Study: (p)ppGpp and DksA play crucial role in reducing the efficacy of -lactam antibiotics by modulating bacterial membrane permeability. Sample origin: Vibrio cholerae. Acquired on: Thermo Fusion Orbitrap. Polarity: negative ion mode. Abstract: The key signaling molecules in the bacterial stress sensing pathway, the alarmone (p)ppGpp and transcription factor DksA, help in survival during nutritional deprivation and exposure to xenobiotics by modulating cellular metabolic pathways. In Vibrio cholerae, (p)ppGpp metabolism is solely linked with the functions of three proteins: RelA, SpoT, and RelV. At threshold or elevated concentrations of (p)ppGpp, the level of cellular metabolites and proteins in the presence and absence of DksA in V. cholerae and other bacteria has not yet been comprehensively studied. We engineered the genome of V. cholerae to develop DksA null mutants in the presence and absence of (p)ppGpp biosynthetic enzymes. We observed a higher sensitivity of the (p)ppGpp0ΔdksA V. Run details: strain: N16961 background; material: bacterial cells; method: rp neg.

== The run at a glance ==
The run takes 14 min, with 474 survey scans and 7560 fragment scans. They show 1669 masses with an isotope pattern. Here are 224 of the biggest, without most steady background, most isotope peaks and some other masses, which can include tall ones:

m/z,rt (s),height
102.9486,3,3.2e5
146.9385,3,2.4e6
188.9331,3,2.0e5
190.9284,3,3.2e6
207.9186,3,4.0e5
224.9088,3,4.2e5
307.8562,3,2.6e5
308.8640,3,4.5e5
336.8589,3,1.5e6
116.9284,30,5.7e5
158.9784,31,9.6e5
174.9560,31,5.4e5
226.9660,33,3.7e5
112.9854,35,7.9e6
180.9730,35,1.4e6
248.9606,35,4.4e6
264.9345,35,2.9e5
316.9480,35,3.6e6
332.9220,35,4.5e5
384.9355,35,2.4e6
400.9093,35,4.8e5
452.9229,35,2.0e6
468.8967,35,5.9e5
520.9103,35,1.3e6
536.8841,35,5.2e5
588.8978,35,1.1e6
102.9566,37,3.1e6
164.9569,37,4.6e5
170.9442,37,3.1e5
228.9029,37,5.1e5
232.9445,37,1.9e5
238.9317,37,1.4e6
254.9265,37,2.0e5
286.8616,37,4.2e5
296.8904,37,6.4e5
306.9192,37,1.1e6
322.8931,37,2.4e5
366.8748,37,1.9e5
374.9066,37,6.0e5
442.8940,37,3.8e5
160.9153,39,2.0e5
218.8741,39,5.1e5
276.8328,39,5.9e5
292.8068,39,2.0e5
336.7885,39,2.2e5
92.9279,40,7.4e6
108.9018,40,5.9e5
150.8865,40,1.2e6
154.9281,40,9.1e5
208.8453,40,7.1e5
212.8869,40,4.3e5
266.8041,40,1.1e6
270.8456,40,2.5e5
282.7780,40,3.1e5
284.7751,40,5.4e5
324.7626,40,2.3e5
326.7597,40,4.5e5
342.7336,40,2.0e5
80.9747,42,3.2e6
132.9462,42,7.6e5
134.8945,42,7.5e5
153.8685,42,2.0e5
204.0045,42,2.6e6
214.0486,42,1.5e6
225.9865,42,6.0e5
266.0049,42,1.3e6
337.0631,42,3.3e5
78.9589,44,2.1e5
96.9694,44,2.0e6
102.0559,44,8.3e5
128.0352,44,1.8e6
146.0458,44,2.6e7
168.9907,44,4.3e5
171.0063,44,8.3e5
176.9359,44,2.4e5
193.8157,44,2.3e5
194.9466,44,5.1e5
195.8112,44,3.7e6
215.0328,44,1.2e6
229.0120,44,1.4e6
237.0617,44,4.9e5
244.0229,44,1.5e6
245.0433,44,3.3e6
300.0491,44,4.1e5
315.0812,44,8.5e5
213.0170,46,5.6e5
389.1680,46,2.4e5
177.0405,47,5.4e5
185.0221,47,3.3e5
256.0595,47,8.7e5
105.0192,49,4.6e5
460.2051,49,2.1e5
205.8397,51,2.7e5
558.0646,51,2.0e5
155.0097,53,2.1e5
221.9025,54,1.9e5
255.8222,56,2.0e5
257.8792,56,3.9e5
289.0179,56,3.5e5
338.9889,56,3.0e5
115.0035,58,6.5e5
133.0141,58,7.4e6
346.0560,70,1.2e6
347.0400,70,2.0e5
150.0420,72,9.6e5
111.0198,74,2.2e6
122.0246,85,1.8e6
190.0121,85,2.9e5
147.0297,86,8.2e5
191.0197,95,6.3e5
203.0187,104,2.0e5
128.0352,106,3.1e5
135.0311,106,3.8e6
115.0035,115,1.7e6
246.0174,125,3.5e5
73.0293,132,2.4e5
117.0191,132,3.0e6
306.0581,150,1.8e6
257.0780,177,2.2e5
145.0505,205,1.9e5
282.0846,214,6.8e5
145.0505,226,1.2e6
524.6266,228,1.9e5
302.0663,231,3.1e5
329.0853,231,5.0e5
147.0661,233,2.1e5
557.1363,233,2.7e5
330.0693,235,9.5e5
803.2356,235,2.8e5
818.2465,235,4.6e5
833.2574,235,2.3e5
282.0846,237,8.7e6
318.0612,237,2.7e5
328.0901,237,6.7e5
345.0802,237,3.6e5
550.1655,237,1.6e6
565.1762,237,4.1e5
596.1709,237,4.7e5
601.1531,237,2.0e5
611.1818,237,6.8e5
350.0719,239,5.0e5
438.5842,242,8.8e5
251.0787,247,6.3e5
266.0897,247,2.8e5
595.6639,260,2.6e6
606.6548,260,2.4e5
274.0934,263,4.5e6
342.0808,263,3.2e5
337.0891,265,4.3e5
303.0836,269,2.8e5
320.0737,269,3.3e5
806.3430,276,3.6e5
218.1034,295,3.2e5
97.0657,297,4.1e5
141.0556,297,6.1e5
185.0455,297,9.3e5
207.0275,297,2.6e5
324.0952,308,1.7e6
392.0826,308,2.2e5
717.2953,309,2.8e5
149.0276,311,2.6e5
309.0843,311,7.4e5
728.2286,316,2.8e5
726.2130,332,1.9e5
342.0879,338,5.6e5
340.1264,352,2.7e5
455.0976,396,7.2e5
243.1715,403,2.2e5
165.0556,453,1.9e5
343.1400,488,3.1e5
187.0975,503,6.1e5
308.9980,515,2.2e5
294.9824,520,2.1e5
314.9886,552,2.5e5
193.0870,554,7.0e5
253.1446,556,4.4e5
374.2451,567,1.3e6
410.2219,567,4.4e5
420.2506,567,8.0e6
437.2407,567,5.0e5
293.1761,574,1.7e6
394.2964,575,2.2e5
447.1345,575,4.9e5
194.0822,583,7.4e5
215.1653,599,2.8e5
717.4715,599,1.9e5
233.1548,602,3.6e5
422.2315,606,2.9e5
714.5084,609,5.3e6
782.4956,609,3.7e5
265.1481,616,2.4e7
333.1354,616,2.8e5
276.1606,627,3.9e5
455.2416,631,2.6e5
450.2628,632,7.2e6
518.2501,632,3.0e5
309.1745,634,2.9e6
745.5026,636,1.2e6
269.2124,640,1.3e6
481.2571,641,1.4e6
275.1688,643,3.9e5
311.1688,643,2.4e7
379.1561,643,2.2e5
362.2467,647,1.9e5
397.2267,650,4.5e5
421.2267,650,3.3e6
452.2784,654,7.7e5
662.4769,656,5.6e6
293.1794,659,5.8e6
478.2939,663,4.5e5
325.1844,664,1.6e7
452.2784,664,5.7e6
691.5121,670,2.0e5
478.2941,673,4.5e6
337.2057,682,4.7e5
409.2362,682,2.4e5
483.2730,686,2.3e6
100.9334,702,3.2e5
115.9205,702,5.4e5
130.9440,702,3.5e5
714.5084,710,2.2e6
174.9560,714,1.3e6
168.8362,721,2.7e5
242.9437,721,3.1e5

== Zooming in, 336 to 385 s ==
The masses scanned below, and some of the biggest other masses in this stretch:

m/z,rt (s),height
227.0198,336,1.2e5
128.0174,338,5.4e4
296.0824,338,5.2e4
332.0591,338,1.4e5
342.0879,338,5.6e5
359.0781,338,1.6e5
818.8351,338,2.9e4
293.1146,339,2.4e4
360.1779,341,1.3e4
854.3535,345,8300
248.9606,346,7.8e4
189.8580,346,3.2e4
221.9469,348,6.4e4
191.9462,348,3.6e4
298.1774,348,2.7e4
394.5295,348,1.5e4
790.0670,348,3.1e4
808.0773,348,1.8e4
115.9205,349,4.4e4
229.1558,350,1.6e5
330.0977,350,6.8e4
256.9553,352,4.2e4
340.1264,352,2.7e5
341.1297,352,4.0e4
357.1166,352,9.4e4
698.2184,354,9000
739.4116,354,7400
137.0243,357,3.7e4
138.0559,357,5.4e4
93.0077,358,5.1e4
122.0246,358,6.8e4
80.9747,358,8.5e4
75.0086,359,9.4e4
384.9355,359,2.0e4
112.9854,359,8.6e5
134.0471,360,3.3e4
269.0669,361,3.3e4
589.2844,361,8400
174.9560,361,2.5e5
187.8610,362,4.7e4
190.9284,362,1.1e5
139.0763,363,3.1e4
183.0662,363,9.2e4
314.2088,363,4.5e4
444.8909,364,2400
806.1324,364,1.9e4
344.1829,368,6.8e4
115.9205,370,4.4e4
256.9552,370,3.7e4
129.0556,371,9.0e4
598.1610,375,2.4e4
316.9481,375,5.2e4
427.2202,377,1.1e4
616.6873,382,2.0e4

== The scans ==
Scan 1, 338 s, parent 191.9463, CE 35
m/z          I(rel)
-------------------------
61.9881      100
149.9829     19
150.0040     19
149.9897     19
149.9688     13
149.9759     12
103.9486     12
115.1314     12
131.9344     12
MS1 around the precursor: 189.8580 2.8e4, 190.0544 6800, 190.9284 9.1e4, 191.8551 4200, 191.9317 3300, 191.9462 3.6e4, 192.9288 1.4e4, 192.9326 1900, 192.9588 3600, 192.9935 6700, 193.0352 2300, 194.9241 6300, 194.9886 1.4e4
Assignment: Reads as inorganic or metal-containing ion. A better scan would help confirm this.

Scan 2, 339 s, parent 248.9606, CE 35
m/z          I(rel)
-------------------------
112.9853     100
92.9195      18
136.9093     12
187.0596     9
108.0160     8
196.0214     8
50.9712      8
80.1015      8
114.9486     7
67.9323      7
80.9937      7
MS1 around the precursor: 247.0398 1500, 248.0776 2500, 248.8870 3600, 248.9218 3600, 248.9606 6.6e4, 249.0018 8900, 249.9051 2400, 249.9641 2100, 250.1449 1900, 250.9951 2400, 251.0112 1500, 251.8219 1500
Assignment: Reads as inorganic or metal-containing ion. A better scan would help confirm this.

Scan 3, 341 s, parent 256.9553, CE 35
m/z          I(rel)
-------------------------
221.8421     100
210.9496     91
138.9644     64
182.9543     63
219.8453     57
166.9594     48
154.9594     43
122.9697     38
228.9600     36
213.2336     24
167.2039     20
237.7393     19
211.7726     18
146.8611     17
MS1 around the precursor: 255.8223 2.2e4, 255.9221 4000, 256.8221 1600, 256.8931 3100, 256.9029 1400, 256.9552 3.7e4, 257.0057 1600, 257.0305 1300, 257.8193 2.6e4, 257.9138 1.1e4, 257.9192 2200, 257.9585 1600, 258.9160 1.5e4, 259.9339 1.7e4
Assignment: Reads as inorganic or metal-containing ion.

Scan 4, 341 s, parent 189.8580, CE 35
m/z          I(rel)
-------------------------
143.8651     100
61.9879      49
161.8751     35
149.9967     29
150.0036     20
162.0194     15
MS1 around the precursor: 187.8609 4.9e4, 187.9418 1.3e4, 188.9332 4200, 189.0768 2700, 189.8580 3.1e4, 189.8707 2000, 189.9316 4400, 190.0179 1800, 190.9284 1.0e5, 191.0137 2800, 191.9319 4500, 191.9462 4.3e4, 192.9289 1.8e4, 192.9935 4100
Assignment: Reads as inorganic or metal-containing ion. A better scan would help confirm this.

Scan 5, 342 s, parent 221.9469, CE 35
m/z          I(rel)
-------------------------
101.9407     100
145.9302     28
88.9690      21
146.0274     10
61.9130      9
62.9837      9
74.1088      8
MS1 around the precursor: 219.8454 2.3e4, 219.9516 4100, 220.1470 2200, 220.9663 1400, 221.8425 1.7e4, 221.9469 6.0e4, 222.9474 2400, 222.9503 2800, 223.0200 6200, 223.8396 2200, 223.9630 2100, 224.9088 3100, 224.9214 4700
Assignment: Reads as inorganic or metal-containing ion.

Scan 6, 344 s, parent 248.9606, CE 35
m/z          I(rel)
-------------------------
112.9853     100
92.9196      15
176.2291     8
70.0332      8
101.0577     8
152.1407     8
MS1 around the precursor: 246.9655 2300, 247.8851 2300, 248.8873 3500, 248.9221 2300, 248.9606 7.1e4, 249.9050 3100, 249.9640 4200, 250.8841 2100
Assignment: Reads as inorganic or metal-containing ion. A better scan would help confirm this.

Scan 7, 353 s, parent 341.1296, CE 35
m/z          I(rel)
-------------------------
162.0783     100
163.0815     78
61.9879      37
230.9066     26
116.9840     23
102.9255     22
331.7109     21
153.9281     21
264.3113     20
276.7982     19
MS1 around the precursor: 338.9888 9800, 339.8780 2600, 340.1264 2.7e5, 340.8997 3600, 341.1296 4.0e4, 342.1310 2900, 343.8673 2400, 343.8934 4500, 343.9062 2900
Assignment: Composition C13H18N5O6-; not identified further. The selected precursor is its M+1 isotope peak.

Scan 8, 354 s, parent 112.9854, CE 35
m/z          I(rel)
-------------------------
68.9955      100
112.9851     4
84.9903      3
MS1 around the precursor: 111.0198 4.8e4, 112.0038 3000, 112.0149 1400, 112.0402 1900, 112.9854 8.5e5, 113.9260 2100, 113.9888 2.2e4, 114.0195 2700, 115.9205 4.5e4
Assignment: Likely Trifluoroacetic acid, O=C(O)C(F)(F)F (C2HF3O2, [M-H]-). Likely class: Carboxylic acids and derivatives.
Assigned peaks: 68.9955 = CF3- loss of CO2; 112.9851 = C2F3O2- precursor
Possible structures for C2HF3O2 [M-H]- (probability): Trifluoroacetic acid, O=C(O)C(F)(F)F 0.81; other 0.19

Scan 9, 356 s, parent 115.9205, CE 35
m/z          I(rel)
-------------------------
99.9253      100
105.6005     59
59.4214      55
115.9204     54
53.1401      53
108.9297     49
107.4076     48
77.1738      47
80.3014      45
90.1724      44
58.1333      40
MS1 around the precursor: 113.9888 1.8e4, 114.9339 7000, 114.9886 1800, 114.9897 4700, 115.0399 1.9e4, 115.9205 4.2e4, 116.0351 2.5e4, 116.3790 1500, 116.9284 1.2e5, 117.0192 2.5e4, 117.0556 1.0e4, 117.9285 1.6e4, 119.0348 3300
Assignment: Reads as inorganic or metal-containing ion. A better scan would help confirm this.

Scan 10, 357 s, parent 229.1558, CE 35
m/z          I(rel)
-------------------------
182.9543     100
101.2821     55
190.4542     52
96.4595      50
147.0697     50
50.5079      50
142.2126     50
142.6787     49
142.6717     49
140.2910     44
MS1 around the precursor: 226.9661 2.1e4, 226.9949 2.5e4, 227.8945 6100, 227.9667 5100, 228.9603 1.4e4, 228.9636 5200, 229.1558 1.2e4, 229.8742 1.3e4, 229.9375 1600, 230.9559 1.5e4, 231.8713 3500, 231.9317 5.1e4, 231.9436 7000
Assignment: Composition C11H21N2O3-; not identified further. A better scan would help confirm this. Much of the strong signal is not assigned to this ion. The spectrum may be mixed.

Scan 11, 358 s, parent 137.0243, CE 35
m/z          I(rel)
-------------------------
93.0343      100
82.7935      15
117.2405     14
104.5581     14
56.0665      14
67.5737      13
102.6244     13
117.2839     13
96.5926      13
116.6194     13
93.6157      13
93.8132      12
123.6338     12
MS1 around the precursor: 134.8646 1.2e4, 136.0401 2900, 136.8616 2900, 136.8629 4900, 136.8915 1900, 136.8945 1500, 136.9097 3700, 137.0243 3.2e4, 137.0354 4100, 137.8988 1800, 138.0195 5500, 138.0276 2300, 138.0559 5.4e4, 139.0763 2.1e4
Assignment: Ion C7H5O3-, likely [M-H]- of C7H6O3; structure open. Much of the strong signal is not assigned to this ion.

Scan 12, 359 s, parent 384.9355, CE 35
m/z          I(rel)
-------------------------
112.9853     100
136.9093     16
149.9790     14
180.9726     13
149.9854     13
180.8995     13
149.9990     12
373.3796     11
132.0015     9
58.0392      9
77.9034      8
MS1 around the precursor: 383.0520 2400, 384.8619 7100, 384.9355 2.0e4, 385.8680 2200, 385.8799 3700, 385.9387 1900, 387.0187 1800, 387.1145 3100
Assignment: Reads as inorganic or metal-containing ion.

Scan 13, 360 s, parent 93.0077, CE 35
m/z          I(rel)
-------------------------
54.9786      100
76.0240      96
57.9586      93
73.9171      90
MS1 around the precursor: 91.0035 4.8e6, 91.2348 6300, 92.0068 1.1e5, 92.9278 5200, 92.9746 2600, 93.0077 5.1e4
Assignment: Reads as inorganic or metal-containing ion.

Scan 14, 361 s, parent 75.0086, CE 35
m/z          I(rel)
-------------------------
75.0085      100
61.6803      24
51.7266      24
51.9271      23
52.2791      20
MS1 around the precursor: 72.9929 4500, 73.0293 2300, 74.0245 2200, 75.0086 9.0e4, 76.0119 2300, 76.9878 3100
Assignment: Composition C2H3O3-; not identified further. A better scan would help confirm this.

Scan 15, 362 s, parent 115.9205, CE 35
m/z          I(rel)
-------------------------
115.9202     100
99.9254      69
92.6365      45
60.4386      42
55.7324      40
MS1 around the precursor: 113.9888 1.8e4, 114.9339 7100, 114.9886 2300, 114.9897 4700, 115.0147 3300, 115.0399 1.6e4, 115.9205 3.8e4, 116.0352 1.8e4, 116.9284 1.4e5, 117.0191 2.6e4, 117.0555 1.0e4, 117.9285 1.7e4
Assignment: Reads as inorganic or metal-containing ion. A better scan would help confirm this.

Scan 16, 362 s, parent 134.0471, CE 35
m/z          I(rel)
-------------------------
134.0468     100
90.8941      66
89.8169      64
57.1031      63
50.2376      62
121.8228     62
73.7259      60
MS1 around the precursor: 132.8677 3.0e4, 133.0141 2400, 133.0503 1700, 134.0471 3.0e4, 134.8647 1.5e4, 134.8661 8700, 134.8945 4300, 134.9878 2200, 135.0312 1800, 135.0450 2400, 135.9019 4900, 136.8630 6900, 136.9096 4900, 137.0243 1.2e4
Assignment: Tentative composition C5H4N5-. A better scan would help confirm this. Much of the strong signal is not assigned to this ion.

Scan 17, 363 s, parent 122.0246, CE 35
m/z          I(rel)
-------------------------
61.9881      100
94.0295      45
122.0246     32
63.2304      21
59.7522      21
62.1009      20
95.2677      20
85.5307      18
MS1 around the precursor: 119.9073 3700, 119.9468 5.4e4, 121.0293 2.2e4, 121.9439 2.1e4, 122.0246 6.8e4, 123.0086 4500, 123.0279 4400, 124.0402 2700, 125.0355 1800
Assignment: Tentative composition C6H4NO2-. Much of the strong signal is not assigned to this ion.

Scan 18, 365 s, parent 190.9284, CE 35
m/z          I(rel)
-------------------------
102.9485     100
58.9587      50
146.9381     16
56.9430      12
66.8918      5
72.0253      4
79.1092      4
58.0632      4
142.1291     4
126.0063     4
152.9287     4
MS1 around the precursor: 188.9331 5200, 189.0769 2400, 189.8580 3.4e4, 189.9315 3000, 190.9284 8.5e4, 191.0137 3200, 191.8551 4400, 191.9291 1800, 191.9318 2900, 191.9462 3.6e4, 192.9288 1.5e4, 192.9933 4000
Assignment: Reads as inorganic or metal-containing ion.

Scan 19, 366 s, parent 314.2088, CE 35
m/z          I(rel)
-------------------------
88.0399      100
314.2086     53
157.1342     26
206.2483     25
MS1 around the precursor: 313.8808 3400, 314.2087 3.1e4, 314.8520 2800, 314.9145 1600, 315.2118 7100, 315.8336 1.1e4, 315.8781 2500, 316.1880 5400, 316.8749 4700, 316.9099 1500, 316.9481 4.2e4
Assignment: Ion C15H28N3O4-, likely [M-H]- of C15H29N3O4; structure open.
Assigned peaks: 88.0399 = C3H6NO2-; 157.1342 = C8H17N2O-; 314.2086 = C15H28N3O4- precursor

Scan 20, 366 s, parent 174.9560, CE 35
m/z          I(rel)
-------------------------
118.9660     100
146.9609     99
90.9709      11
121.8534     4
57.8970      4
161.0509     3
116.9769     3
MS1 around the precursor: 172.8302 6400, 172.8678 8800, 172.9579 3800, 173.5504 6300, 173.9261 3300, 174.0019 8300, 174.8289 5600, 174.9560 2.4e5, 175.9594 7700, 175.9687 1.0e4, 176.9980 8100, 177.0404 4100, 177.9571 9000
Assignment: Probably not a sample metabolite as such: calcium adduct ion, CaC3H3O6-.

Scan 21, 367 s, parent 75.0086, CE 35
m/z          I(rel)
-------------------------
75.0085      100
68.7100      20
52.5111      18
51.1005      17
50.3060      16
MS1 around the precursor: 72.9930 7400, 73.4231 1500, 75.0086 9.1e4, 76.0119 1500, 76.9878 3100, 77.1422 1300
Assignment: Composition C2H3O3-; not identified further. A better scan would help confirm this.

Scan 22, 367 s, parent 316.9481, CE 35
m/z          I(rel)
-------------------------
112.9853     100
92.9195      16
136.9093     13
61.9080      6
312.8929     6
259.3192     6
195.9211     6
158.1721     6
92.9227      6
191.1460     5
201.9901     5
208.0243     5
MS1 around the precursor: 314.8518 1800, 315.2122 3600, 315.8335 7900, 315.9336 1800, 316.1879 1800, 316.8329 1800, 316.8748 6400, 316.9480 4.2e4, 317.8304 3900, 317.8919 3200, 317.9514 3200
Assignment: Reads as inorganic or metal-containing ion.

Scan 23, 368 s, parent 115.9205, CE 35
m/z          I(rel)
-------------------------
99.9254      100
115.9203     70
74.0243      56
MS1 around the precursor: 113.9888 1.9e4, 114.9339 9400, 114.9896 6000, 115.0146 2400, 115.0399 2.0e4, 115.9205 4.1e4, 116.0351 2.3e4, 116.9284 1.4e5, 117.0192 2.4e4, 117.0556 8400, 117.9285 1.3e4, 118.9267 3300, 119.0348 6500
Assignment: Reads as inorganic or metal-containing ion. A better scan would help confirm this.

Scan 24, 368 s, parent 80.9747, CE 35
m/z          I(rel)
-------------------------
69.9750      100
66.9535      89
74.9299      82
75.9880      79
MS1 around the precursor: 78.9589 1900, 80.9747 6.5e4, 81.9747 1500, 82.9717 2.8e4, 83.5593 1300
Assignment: Reads as inorganic or metal-containing ion.

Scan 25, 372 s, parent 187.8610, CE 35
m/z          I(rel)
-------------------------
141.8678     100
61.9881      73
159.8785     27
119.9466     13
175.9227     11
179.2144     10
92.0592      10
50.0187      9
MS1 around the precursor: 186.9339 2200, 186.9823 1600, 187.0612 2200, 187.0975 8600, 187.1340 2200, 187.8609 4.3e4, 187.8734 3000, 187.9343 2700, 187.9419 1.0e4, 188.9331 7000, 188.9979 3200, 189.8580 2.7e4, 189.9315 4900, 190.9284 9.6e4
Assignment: Reads as inorganic or metal-containing ion. A better scan would help confirm this.

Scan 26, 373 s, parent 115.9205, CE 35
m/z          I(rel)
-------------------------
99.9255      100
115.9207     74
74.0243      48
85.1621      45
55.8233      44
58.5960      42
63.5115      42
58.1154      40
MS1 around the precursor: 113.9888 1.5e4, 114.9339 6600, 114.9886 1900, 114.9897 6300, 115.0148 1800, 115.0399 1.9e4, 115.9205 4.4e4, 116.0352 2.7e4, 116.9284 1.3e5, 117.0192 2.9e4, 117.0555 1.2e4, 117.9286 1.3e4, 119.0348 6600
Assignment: Reads as inorganic or metal-containing ion. A better scan would help confirm this.

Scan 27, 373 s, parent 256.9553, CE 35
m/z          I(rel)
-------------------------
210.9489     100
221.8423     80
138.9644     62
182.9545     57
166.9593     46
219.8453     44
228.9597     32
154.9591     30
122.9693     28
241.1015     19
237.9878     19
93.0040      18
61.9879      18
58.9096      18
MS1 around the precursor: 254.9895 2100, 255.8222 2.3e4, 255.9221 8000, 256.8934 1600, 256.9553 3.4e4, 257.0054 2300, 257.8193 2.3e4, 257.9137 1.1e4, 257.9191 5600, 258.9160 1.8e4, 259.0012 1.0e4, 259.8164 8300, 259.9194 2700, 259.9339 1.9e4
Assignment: Reads as inorganic or metal-containing ion.

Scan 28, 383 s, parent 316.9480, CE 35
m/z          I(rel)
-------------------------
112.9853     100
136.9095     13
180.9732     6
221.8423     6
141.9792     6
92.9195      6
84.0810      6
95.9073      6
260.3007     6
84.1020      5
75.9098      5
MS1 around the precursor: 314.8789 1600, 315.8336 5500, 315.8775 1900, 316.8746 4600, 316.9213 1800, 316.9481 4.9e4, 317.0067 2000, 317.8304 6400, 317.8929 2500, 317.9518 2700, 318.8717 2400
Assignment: Reads as inorganic or metal-containing ion.

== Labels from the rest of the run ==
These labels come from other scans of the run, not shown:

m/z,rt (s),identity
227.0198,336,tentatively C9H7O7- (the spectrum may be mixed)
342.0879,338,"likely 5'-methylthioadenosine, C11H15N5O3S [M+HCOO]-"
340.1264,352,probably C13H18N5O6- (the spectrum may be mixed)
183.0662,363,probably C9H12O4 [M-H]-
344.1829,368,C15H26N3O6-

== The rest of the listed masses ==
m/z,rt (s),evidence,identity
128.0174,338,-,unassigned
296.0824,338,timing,probably [M-H]- of the molecule that gives 342.0879 (likely 5'-methylthioadenosine)
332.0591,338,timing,probably [M+Cl]- of the molecule that gives 342.0879 (likely 5'-methylthioadenosine)
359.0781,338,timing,probably [M+NO3]- of the molecule that gives 342.0879 (likely 5'-methylthioadenosine)
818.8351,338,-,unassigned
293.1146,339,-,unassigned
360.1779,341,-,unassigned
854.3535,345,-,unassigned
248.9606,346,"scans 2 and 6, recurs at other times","probably an inorganic or metal-containing ion (perhaps background, or a peak's tail)"
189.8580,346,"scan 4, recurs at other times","probably an inorganic or metal-containing ion (perhaps background, or a peak's tail)"
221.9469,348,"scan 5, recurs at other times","probably an inorganic or metal-containing ion (perhaps background, or a peak's tail)"
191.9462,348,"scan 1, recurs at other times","probably an inorganic or metal-containing ion (perhaps background, or a peak's tail)"
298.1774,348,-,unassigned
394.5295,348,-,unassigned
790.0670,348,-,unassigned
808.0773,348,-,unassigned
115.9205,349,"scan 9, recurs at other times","probably an inorganic or metal-containing ion (perhaps background, or a peak's tail)"
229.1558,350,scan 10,probably C11H21N2O3- (the spectrum may be mixed)
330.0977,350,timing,probably [M+Cl]- of the molecule that gives 340.1264 (C12H17N5O4)
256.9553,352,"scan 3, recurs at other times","probably an inorganic or metal-containing ion (perhaps background, or a peak's tail)"
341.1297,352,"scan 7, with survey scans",probably an isotope peak of 340.1264
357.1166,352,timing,probably [M+NO3]- of the molecule that gives 340.1264 (C12H17N5O4)
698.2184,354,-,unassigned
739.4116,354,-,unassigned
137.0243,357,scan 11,probably C7H6O3 [M-H]- (the spectrum may be mixed)
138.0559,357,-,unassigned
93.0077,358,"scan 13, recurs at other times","probably an inorganic or metal-containing ion (perhaps background, or a peak's tail)"
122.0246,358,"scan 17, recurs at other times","tentatively C6H4NO2- (the spectrum may be mixed) (perhaps background, or a peak's tail)"
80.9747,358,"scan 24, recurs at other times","probably an inorganic or metal-containing ion (perhaps background, or a peak's tail)"
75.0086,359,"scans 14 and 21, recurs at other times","probably C2H3O3- (perhaps background, or a peak's tail)"
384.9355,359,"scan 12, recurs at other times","probably an inorganic or metal-containing ion (perhaps background, or a peak's tail)"
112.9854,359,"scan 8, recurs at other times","likely Trifluoroacetic acid, C2HF3O2 [M-H]-, usually a lab contaminant (perhaps background, or a peak's tail)"
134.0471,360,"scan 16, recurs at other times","tentatively C5H4N5- (the spectrum may be mixed) (perhaps background, or a peak's tail)"
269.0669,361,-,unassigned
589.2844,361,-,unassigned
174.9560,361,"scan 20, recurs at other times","probably a calcium adduct ion (perhaps background, or a peak's tail)"
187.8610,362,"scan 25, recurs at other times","probably an inorganic or metal-containing ion (perhaps background, or a peak's tail)"
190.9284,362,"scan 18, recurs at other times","probably an inorganic or metal-containing ion (perhaps background, or a peak's tail)"
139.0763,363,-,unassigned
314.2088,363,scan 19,probably C15H29N3O4 [M-H]-
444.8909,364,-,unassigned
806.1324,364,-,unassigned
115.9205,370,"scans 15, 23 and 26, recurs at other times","probably an inorganic or metal-containing ion (perhaps background, or a peak's tail)"
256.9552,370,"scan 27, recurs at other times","probably an inorganic or metal-containing ion (perhaps background, or a peak's tail)"
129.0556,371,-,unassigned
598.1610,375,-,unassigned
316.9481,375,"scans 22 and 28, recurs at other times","probably an inorganic or metal-containing ion (perhaps background, or a peak's tail)"
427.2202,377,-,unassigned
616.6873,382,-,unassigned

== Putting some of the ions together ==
- At 338 s, 4 masses probably come from one molecule, likely 5'-methylthioadenosine (C11H15N5O3S): 342.0879 [M+HCOO]-, 296.0824 [M-H]-, 332.0591 [M+Cl]- and 359.0781 [M+NO3]-.
- At 352 s, 3 masses probably come from one molecule, C12H17N5O4: 340.1264 [M+HCOO]-, 330.0977 [M+Cl]- and 357.1166 [M+NO3]-.